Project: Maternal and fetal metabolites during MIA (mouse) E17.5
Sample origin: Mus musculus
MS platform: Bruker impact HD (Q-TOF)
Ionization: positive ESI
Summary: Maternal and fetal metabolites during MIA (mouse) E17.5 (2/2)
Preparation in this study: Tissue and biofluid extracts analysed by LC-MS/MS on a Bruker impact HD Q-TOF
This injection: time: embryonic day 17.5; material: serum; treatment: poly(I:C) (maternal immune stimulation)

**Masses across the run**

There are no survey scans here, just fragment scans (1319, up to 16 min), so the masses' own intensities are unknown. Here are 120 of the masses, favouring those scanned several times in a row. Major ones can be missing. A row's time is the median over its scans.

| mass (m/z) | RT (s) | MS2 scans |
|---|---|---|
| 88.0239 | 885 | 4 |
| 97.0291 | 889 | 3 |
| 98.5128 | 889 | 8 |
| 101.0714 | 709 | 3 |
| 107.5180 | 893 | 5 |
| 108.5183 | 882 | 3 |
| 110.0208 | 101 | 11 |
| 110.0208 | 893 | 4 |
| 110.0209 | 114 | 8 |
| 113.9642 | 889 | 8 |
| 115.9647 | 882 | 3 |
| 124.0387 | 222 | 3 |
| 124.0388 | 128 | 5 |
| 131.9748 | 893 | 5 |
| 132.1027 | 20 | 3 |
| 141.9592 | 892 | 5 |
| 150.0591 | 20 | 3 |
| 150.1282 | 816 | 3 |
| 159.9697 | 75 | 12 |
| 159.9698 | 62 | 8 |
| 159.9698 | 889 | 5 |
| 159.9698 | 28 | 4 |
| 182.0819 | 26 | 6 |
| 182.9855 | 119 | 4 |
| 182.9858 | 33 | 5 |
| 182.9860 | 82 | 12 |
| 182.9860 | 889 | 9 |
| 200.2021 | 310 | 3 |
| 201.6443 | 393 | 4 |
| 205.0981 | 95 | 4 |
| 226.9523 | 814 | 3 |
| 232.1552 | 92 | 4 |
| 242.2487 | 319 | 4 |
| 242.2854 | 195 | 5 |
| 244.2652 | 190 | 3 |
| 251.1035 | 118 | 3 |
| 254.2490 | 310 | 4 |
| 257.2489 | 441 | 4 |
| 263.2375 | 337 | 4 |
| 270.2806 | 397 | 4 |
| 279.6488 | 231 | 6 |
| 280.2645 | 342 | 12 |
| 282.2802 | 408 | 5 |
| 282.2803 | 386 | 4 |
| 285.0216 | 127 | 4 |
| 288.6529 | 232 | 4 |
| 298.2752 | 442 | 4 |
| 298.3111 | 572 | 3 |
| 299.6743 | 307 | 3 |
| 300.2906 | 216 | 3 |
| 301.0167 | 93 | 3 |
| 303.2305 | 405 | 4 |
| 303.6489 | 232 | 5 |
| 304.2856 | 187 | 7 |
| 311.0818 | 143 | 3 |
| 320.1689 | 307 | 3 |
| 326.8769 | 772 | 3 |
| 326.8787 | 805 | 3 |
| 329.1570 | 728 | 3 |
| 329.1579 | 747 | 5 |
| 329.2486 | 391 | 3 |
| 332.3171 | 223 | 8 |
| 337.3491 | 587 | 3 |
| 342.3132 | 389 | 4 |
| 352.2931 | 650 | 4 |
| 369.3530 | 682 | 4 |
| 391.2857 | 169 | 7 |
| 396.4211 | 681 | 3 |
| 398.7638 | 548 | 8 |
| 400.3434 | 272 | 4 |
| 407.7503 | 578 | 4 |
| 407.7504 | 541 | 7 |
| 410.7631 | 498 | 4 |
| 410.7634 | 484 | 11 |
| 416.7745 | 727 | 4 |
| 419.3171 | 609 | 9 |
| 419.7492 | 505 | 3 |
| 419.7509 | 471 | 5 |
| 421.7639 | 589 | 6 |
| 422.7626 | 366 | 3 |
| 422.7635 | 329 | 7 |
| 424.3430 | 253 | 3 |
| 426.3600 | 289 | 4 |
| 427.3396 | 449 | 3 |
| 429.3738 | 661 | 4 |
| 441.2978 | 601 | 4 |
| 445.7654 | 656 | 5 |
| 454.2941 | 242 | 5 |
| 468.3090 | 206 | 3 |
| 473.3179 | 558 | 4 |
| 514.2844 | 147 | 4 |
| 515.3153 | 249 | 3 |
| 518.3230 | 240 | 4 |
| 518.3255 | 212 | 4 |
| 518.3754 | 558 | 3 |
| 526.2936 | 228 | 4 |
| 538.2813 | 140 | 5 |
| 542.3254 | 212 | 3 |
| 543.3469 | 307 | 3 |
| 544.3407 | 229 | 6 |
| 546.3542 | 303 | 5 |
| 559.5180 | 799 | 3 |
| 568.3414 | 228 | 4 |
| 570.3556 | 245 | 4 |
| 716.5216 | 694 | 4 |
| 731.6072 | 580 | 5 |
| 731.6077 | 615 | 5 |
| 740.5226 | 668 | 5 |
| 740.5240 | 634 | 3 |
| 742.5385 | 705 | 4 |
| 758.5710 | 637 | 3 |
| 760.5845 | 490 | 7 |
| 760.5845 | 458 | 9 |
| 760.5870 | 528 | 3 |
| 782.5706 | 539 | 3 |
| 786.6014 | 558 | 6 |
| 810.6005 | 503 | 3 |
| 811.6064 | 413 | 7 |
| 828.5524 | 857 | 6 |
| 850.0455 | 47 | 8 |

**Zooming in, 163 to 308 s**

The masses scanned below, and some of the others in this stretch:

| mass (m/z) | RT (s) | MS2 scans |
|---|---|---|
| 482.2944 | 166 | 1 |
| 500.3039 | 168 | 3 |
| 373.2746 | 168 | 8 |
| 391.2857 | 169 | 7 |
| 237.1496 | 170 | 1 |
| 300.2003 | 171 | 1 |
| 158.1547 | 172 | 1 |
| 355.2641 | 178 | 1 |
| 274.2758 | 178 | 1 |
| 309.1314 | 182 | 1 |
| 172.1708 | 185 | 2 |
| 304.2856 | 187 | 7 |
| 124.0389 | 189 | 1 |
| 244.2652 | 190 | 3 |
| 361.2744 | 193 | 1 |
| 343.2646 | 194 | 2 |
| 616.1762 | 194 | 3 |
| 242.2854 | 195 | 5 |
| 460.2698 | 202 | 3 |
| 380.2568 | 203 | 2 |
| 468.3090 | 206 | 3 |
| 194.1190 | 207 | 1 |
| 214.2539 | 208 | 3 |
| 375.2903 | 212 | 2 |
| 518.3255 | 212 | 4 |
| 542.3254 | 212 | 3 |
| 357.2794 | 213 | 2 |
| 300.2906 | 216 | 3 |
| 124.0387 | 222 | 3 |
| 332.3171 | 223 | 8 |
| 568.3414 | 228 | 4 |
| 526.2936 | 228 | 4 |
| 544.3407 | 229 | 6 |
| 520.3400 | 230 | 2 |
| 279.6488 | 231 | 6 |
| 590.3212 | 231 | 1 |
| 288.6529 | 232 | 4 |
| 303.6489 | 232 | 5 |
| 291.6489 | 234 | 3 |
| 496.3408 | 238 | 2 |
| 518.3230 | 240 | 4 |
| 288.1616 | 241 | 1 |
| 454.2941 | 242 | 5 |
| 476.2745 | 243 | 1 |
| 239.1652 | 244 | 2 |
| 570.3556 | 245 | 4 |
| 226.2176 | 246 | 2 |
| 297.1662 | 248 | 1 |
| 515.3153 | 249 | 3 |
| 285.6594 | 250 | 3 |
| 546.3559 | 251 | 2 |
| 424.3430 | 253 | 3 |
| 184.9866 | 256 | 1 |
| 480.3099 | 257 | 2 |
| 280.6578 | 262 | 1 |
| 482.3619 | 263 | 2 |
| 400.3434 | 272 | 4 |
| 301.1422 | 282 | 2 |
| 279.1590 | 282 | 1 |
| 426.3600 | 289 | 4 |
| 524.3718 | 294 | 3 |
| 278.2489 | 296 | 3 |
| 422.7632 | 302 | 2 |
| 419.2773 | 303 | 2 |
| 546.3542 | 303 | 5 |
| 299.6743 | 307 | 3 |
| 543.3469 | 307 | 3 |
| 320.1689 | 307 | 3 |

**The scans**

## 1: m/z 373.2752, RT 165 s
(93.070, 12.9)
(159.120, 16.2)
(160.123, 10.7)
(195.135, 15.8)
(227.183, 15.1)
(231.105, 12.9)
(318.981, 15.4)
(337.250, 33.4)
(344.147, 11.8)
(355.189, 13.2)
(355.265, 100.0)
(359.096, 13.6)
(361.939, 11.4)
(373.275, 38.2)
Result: Best ion formula, uncertain: C24H37O3+.
Fragment ions: 373.275 precursor; 355.265 C24H35O2+ (H2O lost); 337.250 C24H33O+ (2 H2O lost); 93.070 C7H9+

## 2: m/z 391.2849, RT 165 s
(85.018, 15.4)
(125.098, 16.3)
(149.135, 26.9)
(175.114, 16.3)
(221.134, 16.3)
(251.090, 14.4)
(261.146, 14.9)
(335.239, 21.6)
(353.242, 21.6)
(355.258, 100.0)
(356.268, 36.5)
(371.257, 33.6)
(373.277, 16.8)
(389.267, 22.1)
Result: C24H39O4+; most likely C24H38O4 as [M+H]+. No structure assigned. Some main peaks are unassigned, so the spectrum may be mixed.

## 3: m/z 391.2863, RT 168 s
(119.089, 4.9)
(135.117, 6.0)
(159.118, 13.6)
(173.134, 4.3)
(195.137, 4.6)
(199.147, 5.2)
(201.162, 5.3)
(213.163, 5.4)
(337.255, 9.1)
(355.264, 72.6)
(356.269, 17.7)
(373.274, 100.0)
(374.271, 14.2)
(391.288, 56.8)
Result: The ion is C24H39O4+.
Structure candidates, most likely first: 0.06 3beta-Hydroxy-11-oxo-5beta-cholan-24-oic Acid, CC(CCC(=O)O)C1CCC2C3CCC4CC(O)CCC4(C)C3C(=O)CC12C as [M+H]+; 0.04 cholic acid, CC(CCC(=O)O)C1CCC2C3C(O)CC4CC(O)CCC4(C)C3CC(O)C12C as [M+H-H2O]+; 0.04 3a,7k-chenodeoxy-cholic-acid, CC(CCC(=O)O)C1CCC2C3C(=O)CC4CC(O)CCC4(C)C3CCC12C as [M+H]+; 0.86 not listed
Fragment ions: 391.288 precursor; 373.274 C24H37O3+ (H2O lost); 355.264 C24H35O2+ (2 H2O lost); 337.255 C24H33O+ (3 H2O lost); 213.163 C16H21+ (C8H18O4 lost); 199.147 C15H19+ (C9H20O4 lost); 195.137 C12H19O2+ (C12H20O2 lost); 173.134 C13H17+; 159.118 C12H15+; 135.117 C10H15+

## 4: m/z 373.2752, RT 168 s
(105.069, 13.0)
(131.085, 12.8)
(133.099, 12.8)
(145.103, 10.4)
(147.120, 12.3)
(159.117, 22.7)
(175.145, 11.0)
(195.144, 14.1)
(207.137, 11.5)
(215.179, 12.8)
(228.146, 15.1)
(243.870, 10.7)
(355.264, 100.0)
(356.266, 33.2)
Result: Appears at about the same time as scan 2, and together they fit one molecule, C24H38O4, as [M+H]+ there and [M+H-H2O]+ here. Without that clue: Neutral losses: H2O to 355.264. Low-mass fragments fit 159.117 C12H15+.

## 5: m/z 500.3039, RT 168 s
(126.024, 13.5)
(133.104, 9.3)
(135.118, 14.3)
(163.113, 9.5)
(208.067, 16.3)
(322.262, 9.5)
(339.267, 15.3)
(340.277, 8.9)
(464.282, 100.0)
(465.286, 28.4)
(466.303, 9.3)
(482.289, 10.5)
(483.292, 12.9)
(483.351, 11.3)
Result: [M+H]+ of C26H45NO6S; probably Taurodeoxycholic acid, CC(CCC(=O)NCCS(=O)(=O)O)C1CCC2C3CCC4CC(O)CCC4(C)C3CC(O)C12C or a near isomer.
Structure candidates for C26H45NO6S [M+H]+, most likely first: 0.21 Taurodeoxycholic acid, CC(CCC(=O)NCCS(=O)(=O)O)C1CCC2C3CCC4CC(O)CCC4(C)C3CC(O)C12C; 0.07 CC(CCC(=O)NCCS(=O)(=O)O)C1CCC2C3C(O)CC4C(O)CCCC4(C)C3CCC12C; 0.05 CC(CCC(=O)NCCS(=O)(=O)O)C1CCC2C1C(C)CC1C2C(O)CC2CC(O)CCC21C; 0.04 Taurochenodeoxycholic acid, CC(CCC(=O)NCCS(=O)(=O)O)C1CCC2C3C(O)CC4CC(O)CCC4(C)C3CCC12C; 0.63 not listed
Fragment ions: 482.289 C26H44NO5S+ (H2O lost); 464.282 C26H42NO4S+ (2 H2O lost); 339.267 C24H35O+; 163.113 C11H15O+; 133.104 C7H17S+

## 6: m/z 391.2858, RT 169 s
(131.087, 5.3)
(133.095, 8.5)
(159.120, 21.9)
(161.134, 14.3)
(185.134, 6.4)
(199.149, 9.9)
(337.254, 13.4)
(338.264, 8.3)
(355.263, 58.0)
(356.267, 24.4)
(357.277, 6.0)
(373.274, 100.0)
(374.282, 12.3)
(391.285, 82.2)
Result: The ion is C24H39O4+.
Structure candidates, most likely first: 0.06 3beta-Hydroxy-11-oxo-5beta-cholan-24-oic Acid, CC(CCC(=O)O)C1CCC2C3CCC4CC(O)CCC4(C)C3C(=O)CC12C as [M+H]+; 0.04 cholic acid, CC(CCC(=O)O)C1CCC2C3C(O)CC4CC(O)CCC4(C)C3CC(O)C12C as [M+H-H2O]+; 0.04 3a,7k-chenodeoxy-cholic-acid, CC(CCC(=O)O)C1CCC2C3C(=O)CC4CC(O)CCC4(C)C3CCC12C as [M+H]+; 0.86 not listed
Fragment ions: 391.285 precursor; 373.274 C24H37O3+ (H2O lost); 355.263 C24H35O2+ (2 H2O lost); 337.254 C24H33O+ (3 H2O lost); 199.149 C15H19+ (C9H20O4 lost); 185.134 C14H17+; 161.134 C12H17+; 131.087 C10H11+

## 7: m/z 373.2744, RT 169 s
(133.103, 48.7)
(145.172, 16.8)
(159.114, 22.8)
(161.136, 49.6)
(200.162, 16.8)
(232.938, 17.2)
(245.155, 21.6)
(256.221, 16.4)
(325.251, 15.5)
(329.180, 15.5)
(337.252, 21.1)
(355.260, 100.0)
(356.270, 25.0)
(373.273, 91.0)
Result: Elutes with scan 2, and the two masses fit one molecule, C24H38O4, as [M+H]+ there and [M+H-H2O]+ here. That would make the ion C24H37O3+.

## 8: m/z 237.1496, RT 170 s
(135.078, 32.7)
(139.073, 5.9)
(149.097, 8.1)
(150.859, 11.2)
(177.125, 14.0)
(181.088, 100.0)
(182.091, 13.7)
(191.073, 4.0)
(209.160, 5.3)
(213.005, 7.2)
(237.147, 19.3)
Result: Neutral losses: C4H8 to 181.088. Low-mass fragments fit 149.097 C10H13O+.

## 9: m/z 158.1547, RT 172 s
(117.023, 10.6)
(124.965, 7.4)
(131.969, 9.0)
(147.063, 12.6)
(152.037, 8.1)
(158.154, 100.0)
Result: Best ion formula, uncertain: C9H20NO+. This scan alone may not settle the call.

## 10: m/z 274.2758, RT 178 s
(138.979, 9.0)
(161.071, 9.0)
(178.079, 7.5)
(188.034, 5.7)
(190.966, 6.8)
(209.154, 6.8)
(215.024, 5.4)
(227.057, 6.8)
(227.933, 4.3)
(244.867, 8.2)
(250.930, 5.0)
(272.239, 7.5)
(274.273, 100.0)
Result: Best ion formula, uncertain: C16H36NO2+. This scan alone may not settle the call.

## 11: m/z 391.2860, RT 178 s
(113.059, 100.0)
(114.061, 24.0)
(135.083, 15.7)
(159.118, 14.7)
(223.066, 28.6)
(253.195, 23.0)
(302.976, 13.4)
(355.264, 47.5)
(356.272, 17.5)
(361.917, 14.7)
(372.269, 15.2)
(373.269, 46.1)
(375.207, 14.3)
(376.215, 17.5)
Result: C24H39O4+; most likely C24H38O4 as [M+H]+. No structure assigned. Some main peaks are unassigned, so the spectrum may be mixed.

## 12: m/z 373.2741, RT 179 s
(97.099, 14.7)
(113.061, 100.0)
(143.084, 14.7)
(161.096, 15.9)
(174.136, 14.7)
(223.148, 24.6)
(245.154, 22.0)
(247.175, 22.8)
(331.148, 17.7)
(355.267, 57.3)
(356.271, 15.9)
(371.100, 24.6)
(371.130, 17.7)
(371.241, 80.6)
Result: This mass peaks at the same time as that of scan 2, and together they fit one molecule, C24H38O4, as [M+H]+ there and [M+H-H2O]+ here. The ion is then C24H37O3+.

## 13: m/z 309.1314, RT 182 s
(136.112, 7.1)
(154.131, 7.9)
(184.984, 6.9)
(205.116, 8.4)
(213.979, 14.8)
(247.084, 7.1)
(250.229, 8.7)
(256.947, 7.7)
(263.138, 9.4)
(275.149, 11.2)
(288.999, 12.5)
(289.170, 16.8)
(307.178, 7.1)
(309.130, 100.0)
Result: Best ion formula, uncertain: C14H22NaO6+. Another ion of the same compound would help confirm this.

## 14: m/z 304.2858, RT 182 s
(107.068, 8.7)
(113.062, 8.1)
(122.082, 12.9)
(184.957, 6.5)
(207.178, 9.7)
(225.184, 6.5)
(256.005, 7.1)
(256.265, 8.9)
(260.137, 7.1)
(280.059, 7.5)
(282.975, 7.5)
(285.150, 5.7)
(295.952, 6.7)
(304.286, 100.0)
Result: Best ion formula, uncertain: C17H38NO3+. This scan alone may not settle the call.

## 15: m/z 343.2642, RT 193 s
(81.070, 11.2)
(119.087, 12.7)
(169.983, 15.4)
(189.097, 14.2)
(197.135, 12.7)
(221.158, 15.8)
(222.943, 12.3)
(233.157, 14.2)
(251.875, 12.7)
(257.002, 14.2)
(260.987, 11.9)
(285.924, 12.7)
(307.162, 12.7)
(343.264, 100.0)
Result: The ion is C23H35O2+. Another ion of the same compound would help confirm this. Some main peaks are unassigned, so the spectrum may be mixed.

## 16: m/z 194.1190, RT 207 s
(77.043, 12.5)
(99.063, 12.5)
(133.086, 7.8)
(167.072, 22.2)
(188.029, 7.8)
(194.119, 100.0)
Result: Best ion formula, uncertain: C11H16NO2+. This scan alone may not settle the call.

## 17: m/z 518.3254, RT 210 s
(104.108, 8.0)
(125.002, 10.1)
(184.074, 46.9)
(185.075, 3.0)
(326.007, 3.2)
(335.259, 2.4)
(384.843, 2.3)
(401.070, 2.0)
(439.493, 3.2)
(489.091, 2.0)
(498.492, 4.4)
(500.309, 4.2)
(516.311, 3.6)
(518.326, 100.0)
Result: Fragments are those of a lysophosphatidylcholine. Mass fits LPC 18:3, C26H48NO7P, as [M+H]+.
Fragment ions: 518.326 precursor; 335.259 C21H35O3+ (C5H14NO4P lost); 104.108 C5H14NO+

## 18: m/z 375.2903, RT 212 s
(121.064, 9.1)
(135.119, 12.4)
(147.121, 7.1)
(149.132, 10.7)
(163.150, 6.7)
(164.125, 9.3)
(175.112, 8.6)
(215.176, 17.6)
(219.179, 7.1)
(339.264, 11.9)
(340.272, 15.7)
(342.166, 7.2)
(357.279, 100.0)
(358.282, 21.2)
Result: The ion is C24H39O3+. Likely class: Steroids and steroid derivatives.
Fragment ions: 357.279 C24H37O2+ (H2O lost); 175.112 C12H15O+; 149.132 C11H17+; 121.064 C8H9O+

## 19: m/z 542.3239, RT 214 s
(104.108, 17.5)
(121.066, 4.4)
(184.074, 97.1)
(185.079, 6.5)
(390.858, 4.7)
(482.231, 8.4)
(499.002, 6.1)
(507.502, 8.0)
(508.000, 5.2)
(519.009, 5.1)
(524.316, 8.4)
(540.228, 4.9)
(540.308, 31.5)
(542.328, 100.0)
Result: LPC 20:5, C28H48NO7P, [M+H]+; lysophosphatidylcholine by its class-specific fragments.
Fragment ions: 542.328 precursor; 524.316 C28H47NO6P+ (H2O lost); 184.074 C5H15NO4P+; 121.066 C8H9O+; 104.108 C5H14NO+

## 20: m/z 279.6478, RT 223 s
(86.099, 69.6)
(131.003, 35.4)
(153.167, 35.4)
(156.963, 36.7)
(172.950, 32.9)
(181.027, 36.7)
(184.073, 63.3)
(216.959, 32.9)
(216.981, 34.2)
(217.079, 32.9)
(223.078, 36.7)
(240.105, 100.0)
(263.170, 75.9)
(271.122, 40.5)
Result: Unassigned.

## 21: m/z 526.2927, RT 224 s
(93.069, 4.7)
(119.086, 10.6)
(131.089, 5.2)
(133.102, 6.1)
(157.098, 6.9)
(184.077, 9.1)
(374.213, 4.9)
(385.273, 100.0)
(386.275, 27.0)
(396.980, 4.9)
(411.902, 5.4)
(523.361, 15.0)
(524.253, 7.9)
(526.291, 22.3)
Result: Best ion formula, uncertain: C27H45NO7P+.
Fragment ions: 526.291 precursor; 385.273 C25H37O3+ (C2H8NO4P lost); 374.213 C25H28NO2+; 184.077 C12H10NO+; 133.102 C10H13+; 119.086 C9H11+; 93.069 C7H9+

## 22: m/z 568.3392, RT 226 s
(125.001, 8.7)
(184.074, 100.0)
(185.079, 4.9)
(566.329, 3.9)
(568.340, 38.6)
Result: The ion is C30H51NO7P+. Likely class: Glycerophospholipids.
Fragment ions: 568.340 precursor; 125.001 C2H6O4P+

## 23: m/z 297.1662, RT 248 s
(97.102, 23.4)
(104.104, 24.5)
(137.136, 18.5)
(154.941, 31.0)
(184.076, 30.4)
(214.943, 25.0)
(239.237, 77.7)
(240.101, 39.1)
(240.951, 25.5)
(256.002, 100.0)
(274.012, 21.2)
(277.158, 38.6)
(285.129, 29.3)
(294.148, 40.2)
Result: Low-mass fragments fit 97.102 C7H13+.

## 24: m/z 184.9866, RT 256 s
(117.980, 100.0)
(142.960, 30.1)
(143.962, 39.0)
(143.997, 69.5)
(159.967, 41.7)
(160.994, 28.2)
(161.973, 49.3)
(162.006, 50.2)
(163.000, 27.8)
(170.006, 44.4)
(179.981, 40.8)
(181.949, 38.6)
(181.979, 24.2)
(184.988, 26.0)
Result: Unassigned.

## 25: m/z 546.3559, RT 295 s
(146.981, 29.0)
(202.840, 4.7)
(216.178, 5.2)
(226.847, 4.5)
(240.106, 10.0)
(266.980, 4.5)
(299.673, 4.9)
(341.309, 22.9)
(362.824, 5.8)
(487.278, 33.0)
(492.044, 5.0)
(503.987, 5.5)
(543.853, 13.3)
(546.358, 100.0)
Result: The ion is C26H54NNaO7P+. Another ion of the same compound would help confirm this.

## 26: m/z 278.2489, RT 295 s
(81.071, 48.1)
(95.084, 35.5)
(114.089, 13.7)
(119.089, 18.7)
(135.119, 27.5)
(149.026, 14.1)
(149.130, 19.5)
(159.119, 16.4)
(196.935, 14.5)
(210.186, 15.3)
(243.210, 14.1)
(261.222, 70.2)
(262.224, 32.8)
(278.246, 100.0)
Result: Best ion formula, uncertain: C18H32NO+.

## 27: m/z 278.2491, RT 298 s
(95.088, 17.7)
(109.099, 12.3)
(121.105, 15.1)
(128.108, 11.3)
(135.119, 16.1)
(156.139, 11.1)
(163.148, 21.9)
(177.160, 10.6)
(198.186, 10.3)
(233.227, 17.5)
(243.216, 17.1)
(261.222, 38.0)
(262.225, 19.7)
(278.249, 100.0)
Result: Tentatively the lipid FA 18:3 amide (C18H31NO, [M+H]+).

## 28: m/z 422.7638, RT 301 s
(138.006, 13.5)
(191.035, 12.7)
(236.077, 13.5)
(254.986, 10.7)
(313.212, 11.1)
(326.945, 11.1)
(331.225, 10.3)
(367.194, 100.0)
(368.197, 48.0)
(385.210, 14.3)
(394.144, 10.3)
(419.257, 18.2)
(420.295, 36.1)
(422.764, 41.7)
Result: Unknown.

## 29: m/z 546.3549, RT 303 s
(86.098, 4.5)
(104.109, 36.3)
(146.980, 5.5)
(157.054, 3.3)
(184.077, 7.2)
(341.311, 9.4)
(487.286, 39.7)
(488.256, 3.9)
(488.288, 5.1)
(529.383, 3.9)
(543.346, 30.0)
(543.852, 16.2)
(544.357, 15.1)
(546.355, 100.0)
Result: The ion is C26H54NNaO7P+. This scan alone may not settle the call. Some main peaks are unassigned, so the spectrum may be mixed.

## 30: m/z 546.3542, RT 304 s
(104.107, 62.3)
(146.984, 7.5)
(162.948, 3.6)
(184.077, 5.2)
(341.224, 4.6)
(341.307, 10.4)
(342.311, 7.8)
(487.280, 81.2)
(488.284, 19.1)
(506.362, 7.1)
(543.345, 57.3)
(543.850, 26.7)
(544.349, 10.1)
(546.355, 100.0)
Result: Probably LPC 18:0, C26H54NO7P, as [M+Na]+.
Fragment ions: 546.355 precursor; 487.280 C23H45NaO7P+ (C3H9N lost); 341.307 C21H41O3+; 341.224 C17H35NaO3P+; 184.077 C12H10NO+; 146.984 C4H4O4P+; 104.107 C5H14NO+

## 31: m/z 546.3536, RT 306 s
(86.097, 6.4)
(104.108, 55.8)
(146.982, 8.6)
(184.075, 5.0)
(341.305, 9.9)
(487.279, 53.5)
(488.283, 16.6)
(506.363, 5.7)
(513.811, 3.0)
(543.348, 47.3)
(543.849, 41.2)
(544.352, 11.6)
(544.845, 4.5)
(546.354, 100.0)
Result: Probably LPC 18:0, C26H54NO7P, as [M+Na]+.
Fragment ions: 546.354 precursor; 506.363 C26H53NO6P+ (HNaO lost); 487.279 C23H45NaO7P+ (C3H9N lost); 341.305 C21H41O3+; 146.982 C2H5NaO4P+; 104.108 C5H14NO+; 86.097 C5H12N+

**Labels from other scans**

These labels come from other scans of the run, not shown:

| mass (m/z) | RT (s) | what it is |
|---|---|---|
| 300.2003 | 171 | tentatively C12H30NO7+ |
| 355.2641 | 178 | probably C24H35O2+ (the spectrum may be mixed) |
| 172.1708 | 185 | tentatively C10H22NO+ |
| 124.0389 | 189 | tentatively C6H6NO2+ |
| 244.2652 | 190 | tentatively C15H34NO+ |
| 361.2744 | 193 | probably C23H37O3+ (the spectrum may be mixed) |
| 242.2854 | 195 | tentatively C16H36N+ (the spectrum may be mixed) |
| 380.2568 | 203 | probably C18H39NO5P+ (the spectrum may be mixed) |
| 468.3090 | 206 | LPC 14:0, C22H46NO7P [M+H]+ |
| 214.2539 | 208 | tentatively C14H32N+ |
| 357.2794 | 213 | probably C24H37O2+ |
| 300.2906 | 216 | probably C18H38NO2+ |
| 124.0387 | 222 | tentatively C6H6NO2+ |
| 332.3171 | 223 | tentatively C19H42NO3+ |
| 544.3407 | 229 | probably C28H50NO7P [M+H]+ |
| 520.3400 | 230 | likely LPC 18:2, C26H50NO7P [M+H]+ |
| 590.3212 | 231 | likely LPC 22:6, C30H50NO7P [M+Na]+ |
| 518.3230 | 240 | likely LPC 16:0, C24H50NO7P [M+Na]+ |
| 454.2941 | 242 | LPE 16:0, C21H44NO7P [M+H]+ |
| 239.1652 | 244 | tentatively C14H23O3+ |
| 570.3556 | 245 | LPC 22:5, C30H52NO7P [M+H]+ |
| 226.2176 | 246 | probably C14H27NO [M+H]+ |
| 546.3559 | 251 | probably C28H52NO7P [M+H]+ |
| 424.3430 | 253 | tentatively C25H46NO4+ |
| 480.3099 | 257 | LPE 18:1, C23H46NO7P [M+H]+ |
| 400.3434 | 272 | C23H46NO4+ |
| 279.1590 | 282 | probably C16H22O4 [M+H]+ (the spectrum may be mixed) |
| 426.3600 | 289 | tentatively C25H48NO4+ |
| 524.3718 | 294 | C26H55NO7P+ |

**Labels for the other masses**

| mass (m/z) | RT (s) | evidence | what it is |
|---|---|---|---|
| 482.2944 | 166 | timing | probably [M+H-H2O]+ of the molecule that gives 500.3039 (likely Taurodeoxycholic acid or an isomer) |
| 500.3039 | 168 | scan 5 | likely Taurodeoxycholic acid or an isomer, C26H45NO6S [M+H]+ |
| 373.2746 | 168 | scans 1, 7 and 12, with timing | probably [M+H-H2O]+ of the molecule that gives 391.2857 (C24H38O4) |
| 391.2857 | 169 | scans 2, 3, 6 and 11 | probably C24H38O4 [M+H]+ (the spectrum may be mixed) |
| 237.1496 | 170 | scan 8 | unknown |
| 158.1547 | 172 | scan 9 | tentatively C9H20NO+ |
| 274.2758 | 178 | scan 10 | tentatively C16H36NO2+ |
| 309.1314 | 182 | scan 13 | tentatively C14H22NaO6+ |
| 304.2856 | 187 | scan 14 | tentatively C17H38NO3+ |
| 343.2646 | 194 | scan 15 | probably C23H35O2+ (the spectrum may be mixed) |
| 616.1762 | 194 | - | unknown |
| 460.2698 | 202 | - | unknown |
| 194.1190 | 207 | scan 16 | tentatively C11H16NO2+ |
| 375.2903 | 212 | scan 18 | C24H39O3+ |
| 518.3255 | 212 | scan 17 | LPC 18:3, C26H48NO7P [M+H]+ |
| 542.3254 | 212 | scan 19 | LPC 20:5, C28H48NO7P [M+H]+ |
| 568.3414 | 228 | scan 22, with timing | probably [M+H]+ of the molecule that gives 590.3212 (likely LPC 22:6) |
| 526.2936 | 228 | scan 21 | tentatively C27H45NO7P+ |
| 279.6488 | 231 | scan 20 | unknown |
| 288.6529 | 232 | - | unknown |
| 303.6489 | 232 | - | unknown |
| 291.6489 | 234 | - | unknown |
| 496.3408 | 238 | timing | probably [M+H]+ of the molecule that gives 518.3230 (likely LPC 16:0) |
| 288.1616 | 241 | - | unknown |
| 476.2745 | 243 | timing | probably [M+Na]+ of the molecule that gives 454.2941 (LPE 16:0) |
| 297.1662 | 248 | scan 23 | unknown |
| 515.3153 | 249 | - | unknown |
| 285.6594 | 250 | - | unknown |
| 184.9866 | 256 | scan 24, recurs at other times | unknown (perhaps background, or a peak's tail) |
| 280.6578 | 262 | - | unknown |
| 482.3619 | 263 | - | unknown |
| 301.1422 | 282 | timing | probably [M+Na]+ of the molecule that gives 279.1590 (C16H22O4) |
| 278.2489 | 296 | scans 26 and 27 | tentatively FA 18:3 amide, C18H31NO [M+H]+ |
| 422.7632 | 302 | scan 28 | unknown |
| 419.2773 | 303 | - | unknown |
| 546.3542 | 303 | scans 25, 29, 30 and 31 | likely LPC 18:0, C26H54NO7P [M+Na]+ |
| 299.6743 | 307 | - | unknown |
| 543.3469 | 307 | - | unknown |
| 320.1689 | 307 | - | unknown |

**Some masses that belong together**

- At 168 s, 2 masses probably come from one molecule, likely Taurodeoxycholic acid or an isomer (C26H45NO6S): 500.3039 [M+H]+ and 482.2944 [M+H-H2O]+.
- At 169 s, 2 masses probably come from one molecule, C24H38O4: 391.2857 [M+H]+ and 373.2746 [M+H-H2O]+.
- At 231 s, 2 masses probably come from one molecule, likely LPC 22:6 (C30H50NO7P): 590.3212 [M+Na]+ and 568.3414 [M+H]+.
- At 240 s, 2 masses probably come from one molecule, likely LPC 16:0 (C24H50NO7P): 518.3230 [M+Na]+ and 496.3408 [M+H]+.
- At 242 s, 2 masses probably come from one molecule, LPE 16:0 (C21H44NO7P): 454.2941 [M+H]+ and 476.2745 [M+Na]+.
- At 282 s, 2 masses probably come from one molecule, C16H22O4: 279.1590 [M+H]+ and 301.1422 [M+Na]+.